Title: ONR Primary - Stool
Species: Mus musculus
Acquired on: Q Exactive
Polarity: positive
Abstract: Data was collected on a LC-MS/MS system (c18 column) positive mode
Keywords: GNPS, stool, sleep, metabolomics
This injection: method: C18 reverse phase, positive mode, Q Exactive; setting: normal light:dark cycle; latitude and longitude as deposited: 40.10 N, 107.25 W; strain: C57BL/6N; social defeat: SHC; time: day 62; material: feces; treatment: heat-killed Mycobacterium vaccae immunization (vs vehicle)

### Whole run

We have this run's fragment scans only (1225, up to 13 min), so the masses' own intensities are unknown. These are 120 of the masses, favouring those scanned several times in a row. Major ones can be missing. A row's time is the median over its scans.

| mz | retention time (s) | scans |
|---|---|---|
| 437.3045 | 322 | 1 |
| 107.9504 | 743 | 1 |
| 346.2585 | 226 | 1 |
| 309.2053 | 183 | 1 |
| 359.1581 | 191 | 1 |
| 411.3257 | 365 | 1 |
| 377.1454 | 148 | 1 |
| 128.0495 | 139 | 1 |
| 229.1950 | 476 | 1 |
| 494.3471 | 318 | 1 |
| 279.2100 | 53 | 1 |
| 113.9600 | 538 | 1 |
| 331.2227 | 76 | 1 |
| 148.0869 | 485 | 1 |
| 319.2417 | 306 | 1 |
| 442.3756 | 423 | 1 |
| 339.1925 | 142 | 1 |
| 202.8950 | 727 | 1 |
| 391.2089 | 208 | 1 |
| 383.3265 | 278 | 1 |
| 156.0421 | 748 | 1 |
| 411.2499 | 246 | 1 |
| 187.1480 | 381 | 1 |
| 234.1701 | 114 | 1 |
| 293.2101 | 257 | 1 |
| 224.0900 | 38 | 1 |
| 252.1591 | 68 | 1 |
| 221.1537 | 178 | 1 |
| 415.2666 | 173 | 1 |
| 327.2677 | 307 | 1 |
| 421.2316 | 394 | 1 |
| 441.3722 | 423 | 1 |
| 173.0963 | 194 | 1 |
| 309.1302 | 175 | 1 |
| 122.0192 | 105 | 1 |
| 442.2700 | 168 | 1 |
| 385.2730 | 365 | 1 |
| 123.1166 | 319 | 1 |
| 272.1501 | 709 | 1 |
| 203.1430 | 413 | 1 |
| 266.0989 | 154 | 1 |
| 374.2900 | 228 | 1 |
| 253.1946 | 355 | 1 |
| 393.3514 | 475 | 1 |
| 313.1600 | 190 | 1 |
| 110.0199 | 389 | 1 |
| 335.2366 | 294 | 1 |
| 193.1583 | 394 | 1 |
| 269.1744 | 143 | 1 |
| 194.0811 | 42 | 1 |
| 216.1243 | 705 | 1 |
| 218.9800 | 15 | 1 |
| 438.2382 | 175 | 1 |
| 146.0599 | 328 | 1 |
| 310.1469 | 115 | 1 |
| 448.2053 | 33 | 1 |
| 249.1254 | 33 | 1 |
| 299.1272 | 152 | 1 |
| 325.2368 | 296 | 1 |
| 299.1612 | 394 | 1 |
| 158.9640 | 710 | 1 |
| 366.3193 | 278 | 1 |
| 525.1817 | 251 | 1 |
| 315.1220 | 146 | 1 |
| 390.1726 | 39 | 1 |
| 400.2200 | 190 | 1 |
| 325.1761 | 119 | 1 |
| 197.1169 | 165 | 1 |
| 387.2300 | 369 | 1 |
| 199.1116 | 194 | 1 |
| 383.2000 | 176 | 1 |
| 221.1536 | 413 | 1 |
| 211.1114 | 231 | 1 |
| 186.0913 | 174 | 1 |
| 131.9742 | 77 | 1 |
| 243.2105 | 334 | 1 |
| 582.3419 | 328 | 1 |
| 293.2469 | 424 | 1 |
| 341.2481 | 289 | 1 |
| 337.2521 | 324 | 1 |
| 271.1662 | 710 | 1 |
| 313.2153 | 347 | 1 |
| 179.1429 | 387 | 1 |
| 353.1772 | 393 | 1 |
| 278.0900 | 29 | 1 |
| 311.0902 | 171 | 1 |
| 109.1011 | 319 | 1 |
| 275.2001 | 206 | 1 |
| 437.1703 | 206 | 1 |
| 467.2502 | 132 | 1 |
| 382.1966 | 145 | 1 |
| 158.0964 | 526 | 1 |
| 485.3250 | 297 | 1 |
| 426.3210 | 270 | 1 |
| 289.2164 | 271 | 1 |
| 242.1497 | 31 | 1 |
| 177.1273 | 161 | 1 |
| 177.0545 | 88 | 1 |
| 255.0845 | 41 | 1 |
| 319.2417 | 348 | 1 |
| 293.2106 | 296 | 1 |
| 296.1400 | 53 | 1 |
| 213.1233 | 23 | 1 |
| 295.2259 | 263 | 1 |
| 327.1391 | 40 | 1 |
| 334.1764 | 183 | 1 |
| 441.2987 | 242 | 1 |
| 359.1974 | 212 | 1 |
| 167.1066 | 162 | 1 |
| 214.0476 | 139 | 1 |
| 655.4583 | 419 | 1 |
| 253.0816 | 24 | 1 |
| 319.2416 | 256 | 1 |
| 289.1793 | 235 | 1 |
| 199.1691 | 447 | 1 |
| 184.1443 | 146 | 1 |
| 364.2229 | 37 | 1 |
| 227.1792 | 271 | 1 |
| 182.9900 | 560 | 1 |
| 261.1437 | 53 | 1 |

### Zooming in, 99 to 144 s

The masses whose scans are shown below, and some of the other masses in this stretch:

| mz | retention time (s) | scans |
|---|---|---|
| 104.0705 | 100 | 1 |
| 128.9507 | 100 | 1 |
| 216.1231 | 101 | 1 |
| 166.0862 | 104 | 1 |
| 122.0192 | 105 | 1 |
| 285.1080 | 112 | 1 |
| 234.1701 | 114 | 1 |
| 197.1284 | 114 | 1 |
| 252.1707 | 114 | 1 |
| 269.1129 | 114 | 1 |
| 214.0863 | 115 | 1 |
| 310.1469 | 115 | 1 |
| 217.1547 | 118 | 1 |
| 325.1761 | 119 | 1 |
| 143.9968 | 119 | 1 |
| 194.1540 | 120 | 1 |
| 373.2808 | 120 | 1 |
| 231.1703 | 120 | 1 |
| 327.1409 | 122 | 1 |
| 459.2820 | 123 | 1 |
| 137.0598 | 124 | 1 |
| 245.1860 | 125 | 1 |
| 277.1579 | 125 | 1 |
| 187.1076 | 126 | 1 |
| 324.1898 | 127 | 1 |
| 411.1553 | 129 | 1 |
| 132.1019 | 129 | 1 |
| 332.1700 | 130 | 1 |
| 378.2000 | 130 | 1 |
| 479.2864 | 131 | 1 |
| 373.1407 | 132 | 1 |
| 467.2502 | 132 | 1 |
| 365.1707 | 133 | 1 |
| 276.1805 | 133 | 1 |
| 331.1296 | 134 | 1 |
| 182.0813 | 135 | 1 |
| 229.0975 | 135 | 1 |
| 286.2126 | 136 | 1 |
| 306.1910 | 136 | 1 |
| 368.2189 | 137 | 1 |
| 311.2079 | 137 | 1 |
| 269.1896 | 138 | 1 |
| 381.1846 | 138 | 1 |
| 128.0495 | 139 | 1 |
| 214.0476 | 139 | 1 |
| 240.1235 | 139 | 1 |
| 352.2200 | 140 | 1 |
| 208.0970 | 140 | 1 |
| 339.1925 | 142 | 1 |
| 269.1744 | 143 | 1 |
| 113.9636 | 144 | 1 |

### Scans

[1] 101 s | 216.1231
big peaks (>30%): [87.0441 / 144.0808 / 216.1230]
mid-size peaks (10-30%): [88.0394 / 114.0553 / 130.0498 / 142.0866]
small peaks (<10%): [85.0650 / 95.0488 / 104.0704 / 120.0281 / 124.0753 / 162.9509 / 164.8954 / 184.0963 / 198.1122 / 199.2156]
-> Ion formula C10H18NO4+; adduct and structure open.
Fragment ions: 85.0650: C5H9O+ | 87.0441: C4H7O2+ | 88.0394: C3H6NO2+ | 95.0488: C6H7O+ | 104.0704: C4H10NO2+ | 114.0553: C5H8NO2+ | 124.0753: C7H10NO+ loss of C3H8O3 | 130.0498: C5H8NO3+ loss of C5H10O | 142.0866: C7H12NO2+ loss of C3H6O2 | 144.0808: C10H10N+ | 184.0963: C9H14NO3+ loss of CH4O | 198.1122: C10H16NO3+ loss of H2O | 216.1230: precursor

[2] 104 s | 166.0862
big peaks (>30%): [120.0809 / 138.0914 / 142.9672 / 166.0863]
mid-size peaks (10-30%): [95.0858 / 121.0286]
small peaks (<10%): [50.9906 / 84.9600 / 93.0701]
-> Ion formula C9H12NO2+; adduct and structure open.
Fragment ions: 93.0701: C7H9+ loss of C2H3NO2 | 95.0858: C7H11+ loss of C2HNO2 | 120.0809: C8H10N+ loss of CH2O2 | 121.0286: C7H5O2+ loss of C2H7N | 138.0914: C8H12NO+ loss of CO | 166.0863: precursor

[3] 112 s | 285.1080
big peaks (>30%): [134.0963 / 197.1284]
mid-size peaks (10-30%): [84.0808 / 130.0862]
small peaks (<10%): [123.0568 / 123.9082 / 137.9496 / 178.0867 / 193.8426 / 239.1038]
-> Level 4: C12H16N2O6 | [M+H]+.
Fragment ions: 84.0808: C5H10N+ | 130.0862: C6H12NO2+ | 134.0963: C9H12N+ | 197.1284: C10H17N2O2+ loss of C2O4

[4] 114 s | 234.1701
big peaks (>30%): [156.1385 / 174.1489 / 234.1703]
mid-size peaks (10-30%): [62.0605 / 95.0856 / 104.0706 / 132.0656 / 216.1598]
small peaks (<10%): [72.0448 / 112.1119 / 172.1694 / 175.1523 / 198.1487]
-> Ion C11H24NO4+, likely [M+H]+ of C11H23NO4; structure open.
Possible structures for C11H23NO4 [M+H]+ (probability): CCCCCC(O)C(CC(=O)O)NCCO (in silico) (0.10) | other (0.90)
Fragment ions: 62.0605: C2H8NO+ | 95.0856: C7H11+ | 104.0706: C4H10NO2+ | 112.1119: C7H14N+ | 132.0656: C5H10NO3+ | 156.1385: C9H18NO+ loss of C2H6O3 | 174.1489: C9H20NO2+ loss of C2H4O2 | 216.1598: C11H22NO3+ loss of H2O | 234.1703: precursor

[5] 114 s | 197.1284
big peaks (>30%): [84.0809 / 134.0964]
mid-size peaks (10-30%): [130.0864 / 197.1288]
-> Ion formula C10H17N2O2+; adduct and structure open. Class: Carboxylic acids and derivatives.
Fragment ions: 84.0809: C5H10N+ | 130.0864: C6H12NO2+ loss of C4H5N | 134.0964: C9H12N+ loss of CH5NO2 | 197.1288: precursor

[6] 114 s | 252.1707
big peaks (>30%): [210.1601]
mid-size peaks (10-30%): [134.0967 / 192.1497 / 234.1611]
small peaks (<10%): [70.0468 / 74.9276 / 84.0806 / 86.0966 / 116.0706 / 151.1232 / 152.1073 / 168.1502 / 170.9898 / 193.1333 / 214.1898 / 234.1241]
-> Best ion formula, uncertain: C13H22N3O2+. This ion alone may not settle the call.
Fragment ions: 84.0806: C5H10N+ | 86.0966: C5H12N+ | 116.0706: C5H10NO2+ | 134.0967: C9H12N+ | 151.1232: C9H15N2+ | 152.1073: C9H14NO+ | 168.1502: C9H18N3+ loss of C4H4O2 | 192.1497: C11H18N3+ loss of C2H4O2 | 193.1333: C11H17N2O+ loss of C2H5NO | 210.1601: C11H20N3O+ loss of C2H2O | 234.1611: C13H20N3O+ loss of H2O

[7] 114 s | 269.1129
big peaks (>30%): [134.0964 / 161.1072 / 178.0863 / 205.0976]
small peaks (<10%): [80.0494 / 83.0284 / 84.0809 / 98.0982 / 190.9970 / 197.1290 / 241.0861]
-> Ion C12H17N2O5+, likely [M+H]+ of C12H16N2O5; structure open. Class: Carboxylic acids and derivatives.
Possible structures for C12H16N2O5 [M+H]+ (probability): NC(CCCCn1c(C=O)ccc1C(=O)O)C(=O)O (in silico) (0.18) | other (0.82)
Fragment ions: 80.0494: C5H6N+ | 84.0809: C5H10N+ | 134.0964: C9H12N+ | 161.1072: C10H13N2+ | 178.0863: C10H12NO2+ loss of C2H5NO3 | 197.1290: C10H17N2O2+ loss of C2O3 | 205.0976: C11H13N2O2+ loss of CH2O2 + H2O

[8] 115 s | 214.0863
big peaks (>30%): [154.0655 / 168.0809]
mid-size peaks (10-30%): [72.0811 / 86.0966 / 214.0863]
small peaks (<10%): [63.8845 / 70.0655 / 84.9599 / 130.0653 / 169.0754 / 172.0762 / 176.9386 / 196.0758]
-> Ion C13H12NO2+, likely [M+H]+ of C13H11NO2; structure open.
Fragment ions: 154.0655: C11H8N+ loss of C2H4O2 | 168.0809: C12H10N+ loss of CH2O2 | 172.0762: C11H10NO+ loss of C2H2O | 196.0758: C13H10NO+ loss of H2O | 214.0863: precursor

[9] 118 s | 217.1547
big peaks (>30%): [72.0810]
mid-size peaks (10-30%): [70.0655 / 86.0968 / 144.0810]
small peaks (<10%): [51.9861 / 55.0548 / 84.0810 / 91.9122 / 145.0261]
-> Ion C10H21N2O3+, likely [M+H]+ of C10H20N2O3; structure open. Class: Carboxylic acids and derivatives.
Fragment ions: 55.0548: C4H7+ | 70.0655: C4H8N+ | 72.0810: C4H10N+ | 84.0810: C5H10N+ | 86.0968: C5H12N+

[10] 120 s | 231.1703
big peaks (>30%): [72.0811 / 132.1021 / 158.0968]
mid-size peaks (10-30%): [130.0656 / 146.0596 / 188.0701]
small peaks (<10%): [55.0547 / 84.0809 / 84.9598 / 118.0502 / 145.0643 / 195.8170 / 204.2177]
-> Ion C11H23N2O3+, likely [M+H]+ of C11H22N2O3; structure open. Class: Carboxylic acids and derivatives.
Possible structures for C11H22N2O3 [M+H]+ (probability): Valylleucine, CC(C)CC(NC(=O)C(N)C(C)C)C(=O)O (0.18) | ValylIsoleucine, CCC(C)C(NC(=O)C(N)C(C)C)C(=O)O (0.06) | other (0.76)
Fragment ions: 55.0547: C4H7+ | 72.0811: C4H10N+ | 84.0809: C5H10N+ | 118.0502: C4H8NO3+ | 132.1021: C6H14NO2+ loss of C5H9NO

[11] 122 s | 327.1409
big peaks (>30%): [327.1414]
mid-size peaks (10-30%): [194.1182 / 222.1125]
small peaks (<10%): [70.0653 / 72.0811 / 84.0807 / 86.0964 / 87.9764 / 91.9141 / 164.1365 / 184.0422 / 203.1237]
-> Low-mass fragments fit 86.0964 C5H12N+, 84.0807 C5H10N+, 72.0811 C4H10N+, 70.0653 C4H8N+. Often a marker: 86.0964 (leucine or isoleucine immonium), 84.0807 (lysine or pipecolate immonium), 70.0653 (proline immonium); isomers are possible.

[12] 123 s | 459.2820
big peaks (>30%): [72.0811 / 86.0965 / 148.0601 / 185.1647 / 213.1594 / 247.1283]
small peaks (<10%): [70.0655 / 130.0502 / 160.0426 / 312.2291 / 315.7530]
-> Ion C21H39N4O7+, likely [M+H]+ of C21H38N4O7; structure open. Class: Polypeptides.
Fragment ions: 70.0655: C4H8N+ | 72.0811: C4H10N+ | 86.0965: C5H12N+ | 130.0502: C5H8NO3+ | 148.0601: C5H10NO4+ | 185.1647: C10H21N2O+ | 213.1594: C11H21N2O2+ | 247.1283: C10H19N2O5+ | 312.2291: C16H30N3O3+

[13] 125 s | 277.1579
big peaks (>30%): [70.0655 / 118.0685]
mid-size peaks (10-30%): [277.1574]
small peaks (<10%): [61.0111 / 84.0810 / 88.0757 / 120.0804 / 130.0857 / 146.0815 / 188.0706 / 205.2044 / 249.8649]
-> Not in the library, but it fragments like Met-Leu (CSCCC(N)C(=O)NC(CC(C)C)C(=O)O) offset by +14.0157 = +CH2. So [M+H]+ of C12H24N2O3S. Likely change: one more CH2 (methylated form or homolog). The scaffold is a hypothesis.
Fragment ions: 61.0111: C2H5S+ | 70.0655: C4H8N+ | 84.0810: C5H10N+ | 88.0757: C4H10NO+ | 118.0685: C5H12NS+ | 120.0804: C8H10N+ | 130.0857: C6H12NO2+ | 277.1574: precursor

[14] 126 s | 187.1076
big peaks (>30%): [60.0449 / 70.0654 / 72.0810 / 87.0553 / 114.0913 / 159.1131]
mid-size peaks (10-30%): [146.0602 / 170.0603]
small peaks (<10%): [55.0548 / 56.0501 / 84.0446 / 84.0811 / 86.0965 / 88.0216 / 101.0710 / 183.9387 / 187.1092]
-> Ion formula C8H15N2O3+; adduct and structure open.
Possible structures for C8H14N2O3 [M+H]+ (probability): 3-(hydroxymethyl)-6-propan-2-ylpiperazine-2,5-dione, CC(C)C1NC(=O)C(CO)NC1=O (0.26) | other (0.74)
Fragment ions: 60.0449: C2H6NO+ | 70.0654: C4H8N+ | 72.0810: C4H10N+ | 84.0446: C4H6NO+ | 84.0811: C5H10N+ | 86.0965: C5H12N+ | 87.0553: C3H7N2O+ | 101.0710: C4H9N2O+ loss of C4H6O2 | 114.0913: C6H12NO+ loss of C2H3NO2 | 159.1131: C7H15N2O2+ loss of CO | 187.1092: precursor

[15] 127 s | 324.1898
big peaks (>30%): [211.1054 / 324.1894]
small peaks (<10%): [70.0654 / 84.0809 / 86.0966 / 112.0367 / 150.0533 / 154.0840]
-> Ion C14H27N3NaO4+, likely [M+Na]+ of C14H27N3O4; structure open.
Fragment ions: 70.0654: C4H8N+ | 84.0809: C5H10N+ | 86.0966: C5H12N+ | 112.0367: C3H7NNaO2+ | 150.0533: C6H9NNaO2+ | 154.0840: C6H13NNaO2+ | 211.1054: C8H16N2NaO3+ | 324.1894: precursor

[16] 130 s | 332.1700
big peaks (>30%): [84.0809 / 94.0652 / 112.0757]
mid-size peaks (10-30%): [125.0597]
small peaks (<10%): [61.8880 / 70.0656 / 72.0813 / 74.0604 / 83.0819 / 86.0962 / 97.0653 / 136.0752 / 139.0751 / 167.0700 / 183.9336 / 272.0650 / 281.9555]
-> Best ion formula, uncertain: C15H26NO7+.
Fragment ions: 70.0656: C4H8N+ | 72.0813: C4H10N+ | 74.0604: C3H8NO+ | 84.0809: C5H10N+ | 86.0962: C5H12N+ | 94.0652: C6H8N+ | 97.0653: C6H9O+ | 112.0757: C6H10NO+ | 125.0597: C7H9O2+ | 136.0752: C8H10NO+ | 139.0751: C8H11O2+ | 167.0700: C9H11O3+

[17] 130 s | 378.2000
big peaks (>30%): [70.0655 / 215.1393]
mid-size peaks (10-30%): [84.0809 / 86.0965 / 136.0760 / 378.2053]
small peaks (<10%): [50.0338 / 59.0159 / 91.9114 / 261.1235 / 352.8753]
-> [M+H]+ of C19H27N3O5; a weak lead is Tyr-Pro-Val, CC(C)C(NC(=O)C1CCCN1C(=O)C(N)Cc1ccc(O)cc1)C(=O)O or something close to it. Class: Carboxylic acids and derivatives.
Fragment ions: 70.0655: C4H8N+ | 84.0809: C5H10N+ | 86.0965: C5H12N+ | 136.0760: C8H10NO+ | 215.1393: C10H19N2O3+ | 261.1235: C14H17N2O3+ | 378.2053: precursor

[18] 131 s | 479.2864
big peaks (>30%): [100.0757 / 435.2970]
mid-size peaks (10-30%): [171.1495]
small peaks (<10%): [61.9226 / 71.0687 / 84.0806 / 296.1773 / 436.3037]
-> Mass differences fit CO2 to 435.2970. Low-mass fragments fit 171.1495 C9H19N2O+, 100.0757 C5H10NO+, 84.0806 C5H10N+.

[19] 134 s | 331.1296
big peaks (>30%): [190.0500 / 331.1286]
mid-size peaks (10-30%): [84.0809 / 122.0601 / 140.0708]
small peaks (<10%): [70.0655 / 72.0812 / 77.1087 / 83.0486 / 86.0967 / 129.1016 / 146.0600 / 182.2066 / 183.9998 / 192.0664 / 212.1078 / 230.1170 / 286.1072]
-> Tentative formulas, best first: C17H19N2O5+ 0.21. Low-mass fragments fit 140.0708 C7H10NO2+, 122.0601 C7H8NO+, 86.0967 C5H12N+, 84.0809 C5H10N+, 70.0655 C4H8N+. Often a marker: 84.0809 (lysine or pipecolate immonium); isomers are possible.

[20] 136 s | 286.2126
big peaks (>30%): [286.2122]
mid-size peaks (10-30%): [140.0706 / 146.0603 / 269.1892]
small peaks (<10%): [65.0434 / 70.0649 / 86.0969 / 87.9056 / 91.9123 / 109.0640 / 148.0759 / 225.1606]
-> Low-mass fragments fit 140.0706 C7H10NO2+, 86.0969 C5H12N+, 70.0649 C4H8N+. Often a marker: 86.0969 (leucine or isoleucine immonium), 70.0649 (proline immonium); isomers are possible.

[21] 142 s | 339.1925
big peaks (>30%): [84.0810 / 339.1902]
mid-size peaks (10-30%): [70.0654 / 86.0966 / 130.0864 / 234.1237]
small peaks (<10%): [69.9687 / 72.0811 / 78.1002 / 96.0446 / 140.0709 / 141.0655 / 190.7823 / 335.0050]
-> Low-mass fragments fit 141.0655 C6H9N2O2+, 140.0709 C7H10NO2+, 130.0864 C6H12NO2+, 96.0446 C5H6NO+, 86.0966 C5H12N+, 84.0810 C5H10N+, 72.0811 C4H10N+, 70.0654 C4H8N+. Often a marker: 86.0966 (leucine or isoleucine immonium), 84.0810 (lysine or pipecolate immonium), 70.0654 (proline immonium); isomers are possible.

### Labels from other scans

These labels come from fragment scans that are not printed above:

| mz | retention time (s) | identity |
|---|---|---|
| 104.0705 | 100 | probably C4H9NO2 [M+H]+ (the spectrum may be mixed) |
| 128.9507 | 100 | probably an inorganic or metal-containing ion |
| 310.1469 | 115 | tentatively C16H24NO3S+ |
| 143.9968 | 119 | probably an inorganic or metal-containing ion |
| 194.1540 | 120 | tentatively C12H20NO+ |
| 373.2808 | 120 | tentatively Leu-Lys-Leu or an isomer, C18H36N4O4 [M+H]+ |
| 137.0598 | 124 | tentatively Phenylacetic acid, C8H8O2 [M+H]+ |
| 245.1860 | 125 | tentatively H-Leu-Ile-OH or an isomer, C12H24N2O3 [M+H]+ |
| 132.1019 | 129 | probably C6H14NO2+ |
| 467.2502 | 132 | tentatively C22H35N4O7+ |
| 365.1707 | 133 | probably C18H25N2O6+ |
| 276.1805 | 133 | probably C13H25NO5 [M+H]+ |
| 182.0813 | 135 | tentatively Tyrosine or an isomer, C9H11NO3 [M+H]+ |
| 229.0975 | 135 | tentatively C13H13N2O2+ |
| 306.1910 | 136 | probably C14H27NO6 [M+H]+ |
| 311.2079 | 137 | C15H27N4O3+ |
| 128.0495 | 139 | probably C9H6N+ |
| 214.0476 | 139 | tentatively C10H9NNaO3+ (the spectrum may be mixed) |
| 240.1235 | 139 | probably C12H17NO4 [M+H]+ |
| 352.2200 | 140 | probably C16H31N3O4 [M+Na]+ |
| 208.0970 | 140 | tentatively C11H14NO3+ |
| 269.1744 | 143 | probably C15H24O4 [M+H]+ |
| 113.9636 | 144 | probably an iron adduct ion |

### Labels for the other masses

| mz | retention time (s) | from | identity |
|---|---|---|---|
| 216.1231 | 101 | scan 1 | C10H18NO4+ |
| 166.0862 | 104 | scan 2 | C9H12NO2+ |
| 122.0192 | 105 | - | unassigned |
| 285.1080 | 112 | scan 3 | probably C12H16N2O6 [M+H]+ |
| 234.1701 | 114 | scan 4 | probably C11H23NO4 [M+H]+ |
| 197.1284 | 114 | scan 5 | C10H17N2O2+ |
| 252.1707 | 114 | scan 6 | tentatively C13H22N3O2+ |
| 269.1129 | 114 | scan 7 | probably C12H16N2O5 [M+H]+ |
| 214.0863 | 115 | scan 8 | probably C13H11NO2 [M+H]+ |
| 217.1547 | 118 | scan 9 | probably C10H20N2O3 [M+H]+ |
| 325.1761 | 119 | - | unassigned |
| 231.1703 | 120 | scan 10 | probably C11H22N2O3 [M+H]+ |
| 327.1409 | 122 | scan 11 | unassigned |
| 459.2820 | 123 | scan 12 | probably C21H38N4O7 [M+H]+ |
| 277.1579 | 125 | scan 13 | probably C12H24N2O3S [M+H]+ |
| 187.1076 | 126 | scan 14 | C8H15N2O3+ |
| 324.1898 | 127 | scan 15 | probably C14H27N3O4 [M+Na]+ |
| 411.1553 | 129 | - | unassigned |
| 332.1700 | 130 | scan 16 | tentatively C15H26NO7+ |
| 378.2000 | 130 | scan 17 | tentatively Tyr-Pro-Val or an isomer, C19H27N3O5 [M+H]+ |
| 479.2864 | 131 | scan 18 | unassigned |
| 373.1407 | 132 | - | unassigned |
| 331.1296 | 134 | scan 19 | unassigned |
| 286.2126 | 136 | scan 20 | unassigned |
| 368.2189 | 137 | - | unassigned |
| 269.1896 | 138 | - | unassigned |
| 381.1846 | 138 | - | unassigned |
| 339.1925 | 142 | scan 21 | unassigned |